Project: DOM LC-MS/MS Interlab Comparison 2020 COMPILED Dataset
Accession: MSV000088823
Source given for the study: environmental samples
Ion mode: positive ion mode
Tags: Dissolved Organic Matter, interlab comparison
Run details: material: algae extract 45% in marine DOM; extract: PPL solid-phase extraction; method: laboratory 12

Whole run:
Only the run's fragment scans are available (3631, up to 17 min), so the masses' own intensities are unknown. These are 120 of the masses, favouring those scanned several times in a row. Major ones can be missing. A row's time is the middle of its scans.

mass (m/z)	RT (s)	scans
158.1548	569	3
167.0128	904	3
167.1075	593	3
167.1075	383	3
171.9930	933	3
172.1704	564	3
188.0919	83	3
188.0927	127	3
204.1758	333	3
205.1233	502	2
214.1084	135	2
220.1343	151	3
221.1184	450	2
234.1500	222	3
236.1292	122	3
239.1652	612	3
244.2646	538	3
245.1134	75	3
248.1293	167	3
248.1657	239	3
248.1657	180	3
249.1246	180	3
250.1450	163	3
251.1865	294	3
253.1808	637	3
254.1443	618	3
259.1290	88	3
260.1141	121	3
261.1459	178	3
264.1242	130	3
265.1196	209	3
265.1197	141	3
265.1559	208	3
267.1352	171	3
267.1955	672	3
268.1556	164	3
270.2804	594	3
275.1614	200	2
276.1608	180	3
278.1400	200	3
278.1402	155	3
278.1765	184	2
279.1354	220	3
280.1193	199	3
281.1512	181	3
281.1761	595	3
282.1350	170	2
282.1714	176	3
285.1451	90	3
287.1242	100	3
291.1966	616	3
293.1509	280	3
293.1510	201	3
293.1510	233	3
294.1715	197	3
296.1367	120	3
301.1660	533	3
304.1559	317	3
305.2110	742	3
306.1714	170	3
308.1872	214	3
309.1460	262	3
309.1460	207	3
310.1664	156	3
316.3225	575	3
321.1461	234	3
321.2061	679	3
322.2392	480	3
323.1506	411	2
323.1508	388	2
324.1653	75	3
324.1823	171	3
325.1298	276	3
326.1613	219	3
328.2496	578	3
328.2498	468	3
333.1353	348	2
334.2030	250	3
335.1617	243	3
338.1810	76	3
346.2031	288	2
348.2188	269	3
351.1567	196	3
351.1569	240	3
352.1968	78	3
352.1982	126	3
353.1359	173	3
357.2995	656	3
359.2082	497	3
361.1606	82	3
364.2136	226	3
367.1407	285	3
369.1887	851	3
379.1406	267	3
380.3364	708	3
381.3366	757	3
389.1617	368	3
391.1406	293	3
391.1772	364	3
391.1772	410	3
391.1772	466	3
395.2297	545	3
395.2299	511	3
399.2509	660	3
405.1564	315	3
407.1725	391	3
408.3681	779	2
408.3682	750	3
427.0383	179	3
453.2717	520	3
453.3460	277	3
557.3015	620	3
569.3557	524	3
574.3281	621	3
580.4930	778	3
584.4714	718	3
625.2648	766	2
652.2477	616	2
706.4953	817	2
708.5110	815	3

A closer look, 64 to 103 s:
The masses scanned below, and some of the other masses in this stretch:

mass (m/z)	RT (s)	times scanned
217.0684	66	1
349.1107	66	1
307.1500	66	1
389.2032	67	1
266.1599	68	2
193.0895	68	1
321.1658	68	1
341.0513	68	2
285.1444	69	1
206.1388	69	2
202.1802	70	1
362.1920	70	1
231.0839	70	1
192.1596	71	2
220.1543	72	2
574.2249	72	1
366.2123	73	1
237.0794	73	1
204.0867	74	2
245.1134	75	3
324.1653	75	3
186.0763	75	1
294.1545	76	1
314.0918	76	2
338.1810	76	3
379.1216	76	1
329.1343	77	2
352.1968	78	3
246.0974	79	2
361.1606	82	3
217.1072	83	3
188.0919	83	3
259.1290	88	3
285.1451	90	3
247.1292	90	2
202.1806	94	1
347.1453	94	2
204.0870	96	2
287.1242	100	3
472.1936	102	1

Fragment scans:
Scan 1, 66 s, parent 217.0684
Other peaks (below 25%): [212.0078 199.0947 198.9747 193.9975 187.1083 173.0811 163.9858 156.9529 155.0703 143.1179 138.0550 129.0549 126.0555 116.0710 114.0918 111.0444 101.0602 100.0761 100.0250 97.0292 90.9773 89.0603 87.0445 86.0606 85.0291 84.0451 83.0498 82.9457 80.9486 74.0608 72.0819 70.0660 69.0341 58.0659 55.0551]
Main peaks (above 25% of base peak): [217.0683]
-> Ion formula probably C7H14NaO6+. A better scan would help confirm this.

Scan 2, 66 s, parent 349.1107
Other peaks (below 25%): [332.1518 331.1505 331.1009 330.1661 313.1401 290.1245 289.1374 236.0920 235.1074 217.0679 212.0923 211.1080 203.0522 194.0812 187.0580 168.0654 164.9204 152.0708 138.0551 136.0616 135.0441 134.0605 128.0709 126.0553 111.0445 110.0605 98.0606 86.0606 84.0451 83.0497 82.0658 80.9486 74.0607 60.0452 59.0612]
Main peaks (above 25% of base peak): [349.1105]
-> Mass differences fit H2O to 331.1009, C5H8O4 to 217.0679, C6H10O4 to 203.0522, C6H10O5 to 187.0580. Small ions: 98.0606 C5H8NO+, 86.0606 C4H8NO+, 84.0451 C4H6NO+, 83.0497 C5H7O+, 82.0658 C5H8N+, 74.0607 C3H8NO+, 60.0452 C2H6NO+, 59.0612 C2H7N2+. Possible markers: 84.0451 (glutamate or glutamine fragment).

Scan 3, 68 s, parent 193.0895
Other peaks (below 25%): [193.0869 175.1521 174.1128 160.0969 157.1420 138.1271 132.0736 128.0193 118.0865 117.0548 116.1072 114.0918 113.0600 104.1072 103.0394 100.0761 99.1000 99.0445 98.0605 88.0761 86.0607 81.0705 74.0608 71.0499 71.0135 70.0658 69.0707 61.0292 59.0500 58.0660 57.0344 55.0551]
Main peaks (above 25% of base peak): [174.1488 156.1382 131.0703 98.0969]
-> Ion C8H17O3S+, likely [M]+ of C8H17O3S; structure open.

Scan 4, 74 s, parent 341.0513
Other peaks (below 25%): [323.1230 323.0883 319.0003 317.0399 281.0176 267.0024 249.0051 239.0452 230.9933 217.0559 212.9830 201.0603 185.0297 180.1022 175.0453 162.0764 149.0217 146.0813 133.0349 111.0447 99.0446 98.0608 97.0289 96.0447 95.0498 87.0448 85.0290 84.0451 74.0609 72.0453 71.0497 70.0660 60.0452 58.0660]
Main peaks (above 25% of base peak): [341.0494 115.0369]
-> Ion C9H18NaO10S+, likely [M+Na]+ of C9H18O10S; structure open. A better scan would help confirm this.
Candidates for C9H18O10S [M+Na]+, with the chance of each: O=S(=O)(O)CC1OC(OCC(O)CO)C(O)C(O)C1O, p=49%; O=S(=O)(O)CC1OC(OC(CO)CO)C(O)C(O)C1O, p=9%; other, p=42%
Peaks: 85.0290: C4H5O2+; 87.0448: C4H7O2+; 115.0369: C3H8NaO3+; 185.0297: C4H9O8+ (loss of C5H9NaO2S); 249.0051: C6H10NaO7S+ (loss of C3H8O3); 341.0494: C9H18NaO10S+ precursor

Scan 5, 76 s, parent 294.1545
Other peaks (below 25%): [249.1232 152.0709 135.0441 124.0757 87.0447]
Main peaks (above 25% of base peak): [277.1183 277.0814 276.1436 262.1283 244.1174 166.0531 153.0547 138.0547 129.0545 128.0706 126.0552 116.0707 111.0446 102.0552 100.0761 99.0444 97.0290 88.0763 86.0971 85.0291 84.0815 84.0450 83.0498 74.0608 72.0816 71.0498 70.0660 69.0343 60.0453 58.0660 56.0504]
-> Ion C12H24NO7+, likely [M+H]+ of C12H23NO7; structure open.
Peaks: 56.0504: C3H6N+; 58.0660: C3H8N+; 60.0453: C2H6NO+; 69.0343: C4H5O+; 70.0660: C4H8N+; 71.0498: C4H7O+; 72.0816: C4H10N+; 74.0608: C3H8NO+; 83.0498: C5H7O+; 84.0450: C4H6NO+; 84.0815: C5H10N+; 85.0291: C4H5O2+; 86.0971: C5H12N+; 87.0447: C4H7O2+; 88.0763: C4H10NO+; 97.0290: C5H5O2+; 99.0444: C5H7O2+ (loss of C7H17NO5); 100.0761: C5H10NO+ (loss of C7H14O6); 102.0552: C4H8NO2+ (loss of C8H16O5); 111.0446: C6H7O2+; 116.0707: C5H10NO2+ (loss of C7H14O5); 124.0757: C7H10NO+; 126.0552: C6H8NO2+; 128.0706: C6H10NO2+ (loss of C6H14O5); 129.0545: C6H9O3+ (loss of C6H15NO4); 135.0441: C8H7O2+; 152.0709: C8H10NO2+; 153.0547: C8H9O3+

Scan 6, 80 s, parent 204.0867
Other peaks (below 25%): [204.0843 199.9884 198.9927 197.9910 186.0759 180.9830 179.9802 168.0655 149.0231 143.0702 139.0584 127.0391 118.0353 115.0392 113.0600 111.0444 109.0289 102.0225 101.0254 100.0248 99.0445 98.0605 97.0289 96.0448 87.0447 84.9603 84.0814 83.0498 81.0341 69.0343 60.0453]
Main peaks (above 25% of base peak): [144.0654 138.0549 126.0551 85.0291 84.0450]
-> The ion is C8H14NO5+.
Peaks: 60.0453: C2H6NO+ (loss of C6H8O4); 69.0343: C4H5O+ (loss of C4H9NO4); 81.0341: C5H5O+ (loss of C3H9NO4); 83.0498: C5H7O+ (loss of C3H7NO4); 84.0450: C4H6NO+ (loss of C4H8O4); 84.0814: C5H10N+ (loss of C3H4O5); 85.0291: C4H5O2+ (loss of C4H9NO3); 87.0447: C4H7O2+ (loss of C4H7NO3); 96.0448: C5H6NO+ (loss of C3H8O4); 97.0289: C5H5O2+ (loss of C3H9NO3); 98.0605: C5H8NO+ (loss of C3H6O4); 99.0445: C5H7O2+ (loss of C3H7NO3); 109.0289: C6H5O2+; 111.0444: C6H7O2+ (loss of C2H7NO3); 113.0600: C6H9O2+ (loss of C2H5NO3); 115.0392: C5H7O3+ (loss of C3H7NO2); 126.0551: C6H8NO2+ (loss of C2H6O3); 127.0391: C6H7O3+ (loss of C2H7NO2); 138.0549: C7H8NO2+; 143.0702: C7H11O3+ (loss of CH3NO2); 144.0654: C6H10NO3+ (loss of C2H4O2)

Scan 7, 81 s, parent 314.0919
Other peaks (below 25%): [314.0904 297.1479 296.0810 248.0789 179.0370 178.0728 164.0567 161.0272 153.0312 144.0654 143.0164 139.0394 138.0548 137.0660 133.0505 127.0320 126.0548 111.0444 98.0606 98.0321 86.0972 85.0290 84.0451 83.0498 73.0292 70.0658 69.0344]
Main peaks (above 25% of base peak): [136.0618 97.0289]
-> [M+H]+ of C11H15N5O4S. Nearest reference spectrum 5'-Deoxy-5'-(methylsulfinyl)adenosine, CS(=O)CC1OC(n2cnc3c(N)ncnc32)C(O)C1O; the fit is partial, so an isomer is as likely.
Peaks: 69.0344: C4H5O+; 70.0658: C4H8N+; 97.0289: C5H5O2+; 143.0164: C6H7O2S+ (loss of C5H9N5O2); 178.0728: C7H8N5O+ (loss of C4H8O3S); 314.0904: C11H16N5O4S+ precursor

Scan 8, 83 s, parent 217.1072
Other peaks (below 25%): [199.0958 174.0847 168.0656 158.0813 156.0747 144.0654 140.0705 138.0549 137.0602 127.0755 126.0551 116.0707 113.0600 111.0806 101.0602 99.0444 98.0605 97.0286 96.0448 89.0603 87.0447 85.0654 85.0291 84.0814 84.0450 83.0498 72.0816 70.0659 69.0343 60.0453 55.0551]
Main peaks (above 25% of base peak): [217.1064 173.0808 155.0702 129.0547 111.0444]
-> Small ions: 101.0602 C5H9O2+, 98.0605 C5H8NO+, 89.0603 C4H9O2+, 85.0654 C5H9O+, 85.0291 C4H5O2+, 84.0814 C5H10N+, 84.0450 C4H6NO+, 83.0498 C5H7O+, 72.0816 C4H10N+, 69.0343 C4H5O+, 55.0551 C4H7+. Possible markers: 84.0450 (glutamate or glutamine fragment).

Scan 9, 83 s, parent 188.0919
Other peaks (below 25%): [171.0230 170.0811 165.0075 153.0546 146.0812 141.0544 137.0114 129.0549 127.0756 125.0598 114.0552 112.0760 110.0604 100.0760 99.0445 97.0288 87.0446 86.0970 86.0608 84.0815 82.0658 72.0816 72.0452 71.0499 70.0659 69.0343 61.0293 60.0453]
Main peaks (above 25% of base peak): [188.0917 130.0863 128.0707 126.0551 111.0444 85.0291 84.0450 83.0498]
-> The ion is C8H14NO4+.
Peaks: 60.0453: C2H6NO+ (loss of C6H8O3); 61.0293: C2H5O2+ (loss of C6H9NO2); 69.0343: C4H5O+ (loss of C4H9NO3); 70.0659: C4H8N+ (loss of C4H6O4); 71.0499: C4H7O+ (loss of C4H7NO3); 72.0452: C3H6NO+ (loss of C5H8O3); 72.0816: C4H10N+ (loss of C4H4O4); 82.0658: C5H8N+ (loss of C3H6O4); 83.0498: C5H7O+ (loss of C3H7NO3); 84.0450: C4H6NO+ (loss of C4H8O3); 84.0815: C5H10N+ (loss of C3H4O4); 85.0291: C4H5O2+ (loss of C4H9NO2); 86.0608: C4H8NO+ (loss of C4H6O3); 86.0970: C5H12N+ (loss of C3H2O4); 87.0446: C4H7O2+ (loss of C4H7NO2); 97.0288: C5H5O2+ (loss of C3H9NO2); 99.0445: C5H7O2+ (loss of C3H7NO2); 100.0760: C5H10NO+ (loss of C3H4O3); 110.0604: C6H8NO+ (loss of C2H6O3); 111.0444: C6H7O2+ (loss of C2H7NO2); 112.0760: C6H10NO+ (loss of C2H4O3); 114.0552: C5H8NO2+ (loss of C3H6O2); 125.0598: C7H9O2+ (loss of CH5NO2); 126.0551: C6H8NO2+ (loss of C2H6O2); 127.0756: C7H11O2+ (loss of CH3NO2); 128.0707: C6H10NO2+ (loss of C2H4O2); 129.0549: C6H9O3+ (loss of C2H5NO); 130.0863: C6H12NO2+ (loss of C2H2O2); 146.0812: C6H12NO3+ (loss of C2H2O); 153.0546: C8H9O3+ (loss of H2O + NH3); 188.0917: C8H14NO4+ precursor

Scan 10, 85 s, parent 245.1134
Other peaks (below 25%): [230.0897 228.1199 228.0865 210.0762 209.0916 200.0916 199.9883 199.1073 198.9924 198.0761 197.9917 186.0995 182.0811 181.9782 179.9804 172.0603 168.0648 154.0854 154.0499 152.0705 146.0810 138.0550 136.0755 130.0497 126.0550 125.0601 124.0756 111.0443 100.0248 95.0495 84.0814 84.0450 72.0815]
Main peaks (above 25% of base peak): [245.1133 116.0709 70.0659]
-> [M+H]+ of C10H16N2O5; best candidate, uncertain: Palythine, COC1=C(NCC(=O)O)CC(O)(CO)CC1=N. A better scan would help confirm this.
Candidates for C10H16N2O5 [M+H]+, with the chance of each: Palythine, COC1=C(NCC(=O)O)CC(O)(CO)CC1=N, p=70%; other, p=30%
Peaks: 70.0659: C4H8N+ (loss of C6H9NO5); 72.0815: C4H10N+ (loss of C6H7NO5); 84.0450: C4H6NO+ (loss of C6H11NO4); 84.0814: C5H10N+ (loss of C5H7NO5); 95.0495: C6H7O+ (loss of C4H10N2O4); 111.0443: C6H7O2+ (loss of C4H10N2O3); 116.0709: C5H10NO2+ (loss of C5H7NO3); 124.0756: C7H10NO+ (loss of C3H7NO4); 125.0601: C7H9O2+ (loss of C3H8N2O3); 126.0550: C6H8NO2+ (loss of C4H9NO3); 130.0497: C5H8NO3+ (loss of C5H9NO2); 136.0755: C8H10NO+ (loss of C2H7NO4); 138.0550: C7H8NO2+ (loss of C3H9NO3); 154.0499: C7H8NO3+ (loss of C3H9NO2); 245.1133: C10H17N2O5+ precursor

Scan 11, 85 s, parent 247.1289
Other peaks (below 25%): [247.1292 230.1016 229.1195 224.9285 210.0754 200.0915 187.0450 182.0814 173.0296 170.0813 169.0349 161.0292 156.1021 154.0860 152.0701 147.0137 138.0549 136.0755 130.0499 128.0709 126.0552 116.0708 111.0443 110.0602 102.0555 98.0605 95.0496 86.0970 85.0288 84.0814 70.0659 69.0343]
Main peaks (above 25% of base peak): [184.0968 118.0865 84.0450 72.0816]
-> [M+H]+ of C10H18N2O5; best candidate, uncertain: gamma-glutamylvaline, CC(C)C(NC(=O)CCC(N)C(=O)O)C(=O)O.
Candidates for C10H18N2O5 [M+H]+, with the chance of each: gamma-glutamylvaline, CC(C)C(NC(=O)CCC(N)C(=O)O)C(=O)O, p=67%; 2-amino-5-[[(1S)-1-carboxybutyl]amino]-5-oxopentanoic acid, CCCC(NC(=O)CCC(N)C(=O)O)C(=O)O, p=4%; other, p=29%
Peaks: 69.0343: C4H5O+ (loss of C6H14N2O4); 72.0816: C4H10N+ (loss of C6H9NO5); 84.0450: C4H6NO+ (loss of C6H13NO4); 84.0814: C5H10N+ (loss of C5H9NO5); 85.0288: C4H5O2+ (loss of C6H14N2O3); 86.0970: C5H12N+ (loss of C5H7NO5); 102.0555: C4H8NO2+ (loss of C6H11NO3); 110.0602: C6H8NO+ (loss of C4H11NO4); 111.0443: C6H7O2+ (loss of C4H12N2O3); 116.0708: C5H10NO2+ (loss of C5H9NO3); 118.0865: C5H12NO2+ (loss of C5H7NO3); 126.0552: C6H8NO2+ (loss of C4H11NO3); 128.0709: C6H10NO2+ (loss of C4H9NO3); 130.0499: C5H8NO3+ (loss of C5H11NO2); 156.1021: C8H14NO2+ (loss of C2H5NO3); 170.0813: C8H12NO3+ (loss of C2H7NO2); 229.1195: C10H17N2O4+ (loss of H2O); 247.1292: C10H19N2O5+ precursor

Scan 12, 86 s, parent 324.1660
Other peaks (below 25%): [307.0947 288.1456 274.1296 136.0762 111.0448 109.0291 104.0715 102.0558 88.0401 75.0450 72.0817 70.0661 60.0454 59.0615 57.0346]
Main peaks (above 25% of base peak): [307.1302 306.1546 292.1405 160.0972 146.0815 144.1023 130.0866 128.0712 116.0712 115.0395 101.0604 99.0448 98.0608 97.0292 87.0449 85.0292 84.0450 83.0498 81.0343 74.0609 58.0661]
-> Ion C13H26NO8+, likely [M+H]+ of C13H25NO8; structure open.
Peaks: 57.0346: C3H5O+; 58.0661: C3H8N+; 60.0454: C2H6NO+; 70.0661: C4H8N+; 72.0817: C4H10N+; 74.0609: C3H8NO+; 75.0450: C3H7O2+; 81.0343: C5H5O+; 83.0498: C5H7O+; 84.0450: C4H6NO+; 85.0292: C4H5O2+; 87.0449: C4H7O2+; 88.0401: C3H6NO2+; 97.0292: C5H5O2+; 98.0608: C5H8NO+; 99.0448: C5H7O2+; 101.0604: C5H9O2+; 102.0558: C4H8NO2+; 104.0715: C4H10NO2+; 109.0291: C6H5O2+; 111.0448: C6H7O2+; 115.0395: C5H7O3+; 116.0712: C5H10NO2+; 128.0712: C6H10NO2+ (loss of C7H16O6); 130.0866: C6H12NO2+ (loss of C7H14O6); 136.0762: C8H10NO+; 144.1023: C7H14NO2+ (loss of C6H12O6); 146.0815: C6H12NO3+ (loss of C7H14O5); 160.0972: C7H14NO3+ (loss of C6H12O5); 274.1296: C12H20NO6+; 288.1456: C13H22NO6+ (loss of 2 H2O); 292.1405: C12H22NO7+ (loss of CH4O)

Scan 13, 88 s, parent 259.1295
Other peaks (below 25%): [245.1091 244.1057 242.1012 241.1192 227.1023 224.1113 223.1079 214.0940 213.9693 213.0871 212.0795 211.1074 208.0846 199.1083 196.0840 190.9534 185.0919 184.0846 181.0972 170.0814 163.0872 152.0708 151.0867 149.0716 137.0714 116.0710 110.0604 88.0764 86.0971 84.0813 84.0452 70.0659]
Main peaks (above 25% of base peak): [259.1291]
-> Ion C11H19N2O5+, likely [M+H]+ of C11H18N2O5; structure open.
Candidates for C11H18N2O5 [M+H]+, with the chance of each: aplysiapalythine C, CN=C1CC(O)(CO)CC(NCC(=O)O)=C1OC, p=29%; COC1=C(NC=C(O)CO)CC(O)(CO)CC1=N (in silico), p=6%; other, p=65%
Peaks: 70.0659: C4H8N+ (loss of C7H11NO5); 84.0452: C4H6NO+ (loss of C7H13NO4); 110.0604: C6H8NO+ (loss of C5H11NO4); 116.0710: C5H10NO2+ (loss of C6H9NO3); 151.0867: C8H11N2O+ (loss of C3H8O4); 170.0814: C8H12NO3+ (loss of C3H7NO2); 184.0846: C8H12N2O3+•; 199.1083: C9H15N2O3+ (loss of C2H4O2); 212.0795: C9H12N2O4+•; 241.1192: C11H17N2O4+ (loss of H2O); 244.1057: C10H16N2O5+•; 259.1291: C11H19N2O5+ precursor

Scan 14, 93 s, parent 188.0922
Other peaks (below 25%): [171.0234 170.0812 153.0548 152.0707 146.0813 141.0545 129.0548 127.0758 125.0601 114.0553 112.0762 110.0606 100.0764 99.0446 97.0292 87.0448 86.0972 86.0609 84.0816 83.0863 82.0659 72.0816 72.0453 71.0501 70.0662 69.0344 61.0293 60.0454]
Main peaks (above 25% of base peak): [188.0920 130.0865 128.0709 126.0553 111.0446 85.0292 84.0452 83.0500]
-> The ion is C8H14NO4+.
Peaks: 60.0454: C2H6NO+ (loss of C6H8O3); 61.0293: C2H5O2+ (loss of C6H9NO2); 69.0344: C4H5O+ (loss of C4H9NO3); 71.0501: C4H7O+ (loss of C4H7NO3); 72.0453: C3H6NO+ (loss of C5H8O3); 72.0816: C4H10N+ (loss of C4H4O4); 82.0659: C5H8N+ (loss of C3H6O4); 83.0500: C5H7O+ (loss of C3H7NO3); 83.0863: C6H11+ (loss of C2H3NO4); 84.0452: C4H6NO+ (loss of C4H8O3); 84.0816: C5H10N+ (loss of C3H4O4); 85.0292: C4H5O2+ (loss of C4H9NO2); 86.0609: C4H8NO+ (loss of C4H6O3); 86.0972: C5H12N+ (loss of C3H2O4); 87.0448: C4H7O2+ (loss of C4H7NO2); 97.0292: C5H5O2+ (loss of C3H9NO2); 99.0446: C5H7O2+ (loss of C3H7NO2); 100.0764: C5H10NO+ (loss of C3H4O3); 110.0606: C6H8NO+ (loss of C2H6O3); 111.0446: C6H7O2+ (loss of C2H7NO2); 112.0762: C6H10NO+ (loss of C2H4O3); 114.0553: C5H8NO2+ (loss of C3H6O2); 125.0601: C7H9O2+ (loss of CH5NO2); 126.0553: C6H8NO2+ (loss of C2H6O2); 127.0758: C7H11O2+ (loss of CH3NO2); 128.0709: C6H10NO2+ (loss of C2H4O2); 129.0548: C6H9O3+ (loss of C2H5NO); 130.0865: C6H12NO2+ (loss of C2H2O2); 141.0545: C7H9O3+ (loss of CH5NO); 146.0813: C6H12NO3+ (loss of C2H2O); 152.0707: C8H10NO2+ (loss of 2 H2O); 153.0548: C8H9O3+ (loss of H2O + NH3); 188.0920: C8H14NO4+ precursor

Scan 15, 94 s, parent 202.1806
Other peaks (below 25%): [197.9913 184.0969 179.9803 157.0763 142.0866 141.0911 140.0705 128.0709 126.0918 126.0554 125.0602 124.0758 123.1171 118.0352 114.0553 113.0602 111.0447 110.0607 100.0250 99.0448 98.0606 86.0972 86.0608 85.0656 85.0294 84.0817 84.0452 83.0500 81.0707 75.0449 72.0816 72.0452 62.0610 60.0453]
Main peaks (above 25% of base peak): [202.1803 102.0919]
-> Ion C11H24NO2+, likely [M+H]+ of C11H23NO2; structure open.
Candidates for C11H23NO2 [M+H]+, with the chance of each: 4-Hydroxy-1-(2-hydroxyethyl)-2,2,6,6-tetramethylpiperidine, CC1(C)CC(O)CC(C)(C)N1CCO, p=18%; other, p=82%
Peaks: 60.0453: C2H6NO+ (loss of C9H18O); 62.0610: C2H8NO+ (loss of C9H16O); 72.0452: C3H6NO+ (loss of C8H18O); 72.0816: C4H10N+ (loss of C7H14O2); 75.0449: C3H7O2+ (loss of C8H17N); 81.0707: C6H9+; 83.0500: C5H7O+; 84.0452: C4H6NO+; 84.0817: C5H10N+ (loss of C6H14O2); 85.0294: C4H5O2+; 85.0656: C5H9O+ (loss of C6H15NO); 86.0608: C4H8NO+ (loss of C7H16O); 86.0972: C5H12N+ (loss of C6H12O2); 98.0606: C5H8NO+; 99.0448: C5H7O2+; 102.0919: C5H12NO+ (loss of C6H12O); 123.1171: C9H15+; 202.1803: C11H24NO2+ precursor

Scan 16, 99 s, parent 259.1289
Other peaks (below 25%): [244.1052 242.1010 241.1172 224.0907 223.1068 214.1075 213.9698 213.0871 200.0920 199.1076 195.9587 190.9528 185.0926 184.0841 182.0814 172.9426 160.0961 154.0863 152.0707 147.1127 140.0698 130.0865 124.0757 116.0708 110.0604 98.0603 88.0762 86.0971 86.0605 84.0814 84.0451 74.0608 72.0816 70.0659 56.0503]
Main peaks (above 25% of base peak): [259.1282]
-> Mass differences fit 2 H2O to 223.1068, CH3NO to 214.1075, C2H6O to 213.0871, C5H7NO3 to 130.0865. Small ions: 116.0708 C5H10NO2+, 88.0762 C4H10NO+, 86.0971 C5H12N+, 86.0605 C4H8NO+, 84.0814 C5H10N+, 84.0451 C4H6NO+, 74.0608 C3H8NO+, 72.0816 C4H10N+, 70.0659 C4H8N+, 56.0503 C3H6N+. Possible markers: 86.0971 (leucine or isoleucine immonium), 84.0814 (lysine or pipecolate immonium), 84.0451 (glutamate or glutamine fragment).

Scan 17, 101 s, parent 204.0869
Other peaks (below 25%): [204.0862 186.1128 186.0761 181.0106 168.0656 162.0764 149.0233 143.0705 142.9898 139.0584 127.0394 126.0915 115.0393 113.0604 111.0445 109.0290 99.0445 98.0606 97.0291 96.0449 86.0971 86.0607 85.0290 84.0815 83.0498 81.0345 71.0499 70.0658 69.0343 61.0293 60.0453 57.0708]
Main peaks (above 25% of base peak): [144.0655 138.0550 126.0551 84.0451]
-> [M+H-H2O]+ of C8H15NO6; probably N-acetylglucosamine, CC(=O)NC1C(O)OC(CO)C(O)C1O or a near isomer.
Candidates for C8H15NO6 [M+H-H2O]+, with the chance of each: N-acetylglucosamine, CC(=O)NC1C(O)OC(CO)C(O)C1O, p=44%; N-Acetyl-D-Mannosamine, CC(=O)NC(C=O)C(O)C(O)C(O)CO, p=5%; other, p=51%
Peaks: 60.0453: C2H6NO+ (loss of C6H8O4); 61.0293: C2H5O2+ (loss of C6H9NO3); 69.0343: C4H5O+ (loss of C4H9NO4); 70.0658: C4H8N+ (loss of C4H6O5); 81.0345: C5H5O+ (loss of C3H9NO4); 83.0498: C5H7O+ (loss of C3H7NO4); 84.0451: C4H6NO+ (loss of C4H8O4); 84.0815: C5H10N+ (loss of C3H4O5); 85.0290: C4H5O2+ (loss of C4H9NO3); 86.0971: C5H12N+ (loss of C3H2O5); 96.0449: C5H6NO+ (loss of C3H8O4); 97.0291: C5H5O2+ (loss of C3H9NO3); 98.0606: C5H8NO+ (loss of C3H6O4); 99.0445: C5H7O2+ (loss of C3H7NO3); 109.0290: C6H5O2+; 111.0445: C6H7O2+ (loss of C2H7NO3); 113.0604: C6H9O2+ (loss of C2H5NO3); 115.0393: C5H7O3+ (loss of C3H7NO2); 126.0551: C6H8NO2+ (loss of C2H6O3); 126.0915: C7H12NO+ (loss of CH2O4); 127.0394: C6H7O3+ (loss of C2H7NO2); 138.0550: C7H8NO2+; 144.0655: C6H10NO3+ (loss of C2H4O2); 162.0764: C6H12NO4+ (loss of C2H2O); 168.0656: C8H10NO3+ (loss of 2 H2O); 204.0862: C8H14NO5+ precursor

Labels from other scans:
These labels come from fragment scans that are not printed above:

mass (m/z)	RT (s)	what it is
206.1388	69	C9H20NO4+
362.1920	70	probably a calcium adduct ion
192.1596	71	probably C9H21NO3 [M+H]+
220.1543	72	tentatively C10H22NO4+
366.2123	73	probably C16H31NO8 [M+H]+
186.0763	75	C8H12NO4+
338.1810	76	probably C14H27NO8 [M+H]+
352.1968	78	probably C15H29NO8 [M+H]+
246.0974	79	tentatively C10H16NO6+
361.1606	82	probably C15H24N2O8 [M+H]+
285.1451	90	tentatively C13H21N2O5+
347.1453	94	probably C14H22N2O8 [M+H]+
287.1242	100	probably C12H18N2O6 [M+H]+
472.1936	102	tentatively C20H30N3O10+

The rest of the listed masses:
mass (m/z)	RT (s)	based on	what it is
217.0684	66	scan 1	tentatively C7H14NaO6+
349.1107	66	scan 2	no label
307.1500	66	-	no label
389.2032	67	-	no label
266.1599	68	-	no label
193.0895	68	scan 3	probably C8H17O3S [M]+
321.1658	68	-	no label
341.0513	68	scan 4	probably C9H18O10S [M+Na]+
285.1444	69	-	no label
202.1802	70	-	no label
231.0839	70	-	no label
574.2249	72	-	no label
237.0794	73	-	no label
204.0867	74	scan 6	C8H14NO5+
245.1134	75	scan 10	tentatively Palythine, C10H16N2O5 [M+H]+
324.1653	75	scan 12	probably C13H25NO8 [M+H]+
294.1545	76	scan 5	probably C12H23NO7 [M+H]+
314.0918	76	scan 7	tentatively 5'-Deoxy-5'-(methylsulfinyl)adenosine or an isomer, C11H15N5O4S [M+H]+
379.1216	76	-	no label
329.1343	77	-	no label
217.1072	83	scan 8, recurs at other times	no label (perhaps background, or a peak's tail)
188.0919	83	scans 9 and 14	C8H14NO4+
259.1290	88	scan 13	probably C11H18N2O5 [M+H]+
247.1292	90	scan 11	tentatively gamma-glutamylvaline, C10H18N2O5 [M+H]+
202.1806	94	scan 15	probably C11H23NO2 [M+H]+
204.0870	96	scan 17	likely N-acetylglucosamine or an isomer, C8H15NO6 [M+H-H2O]+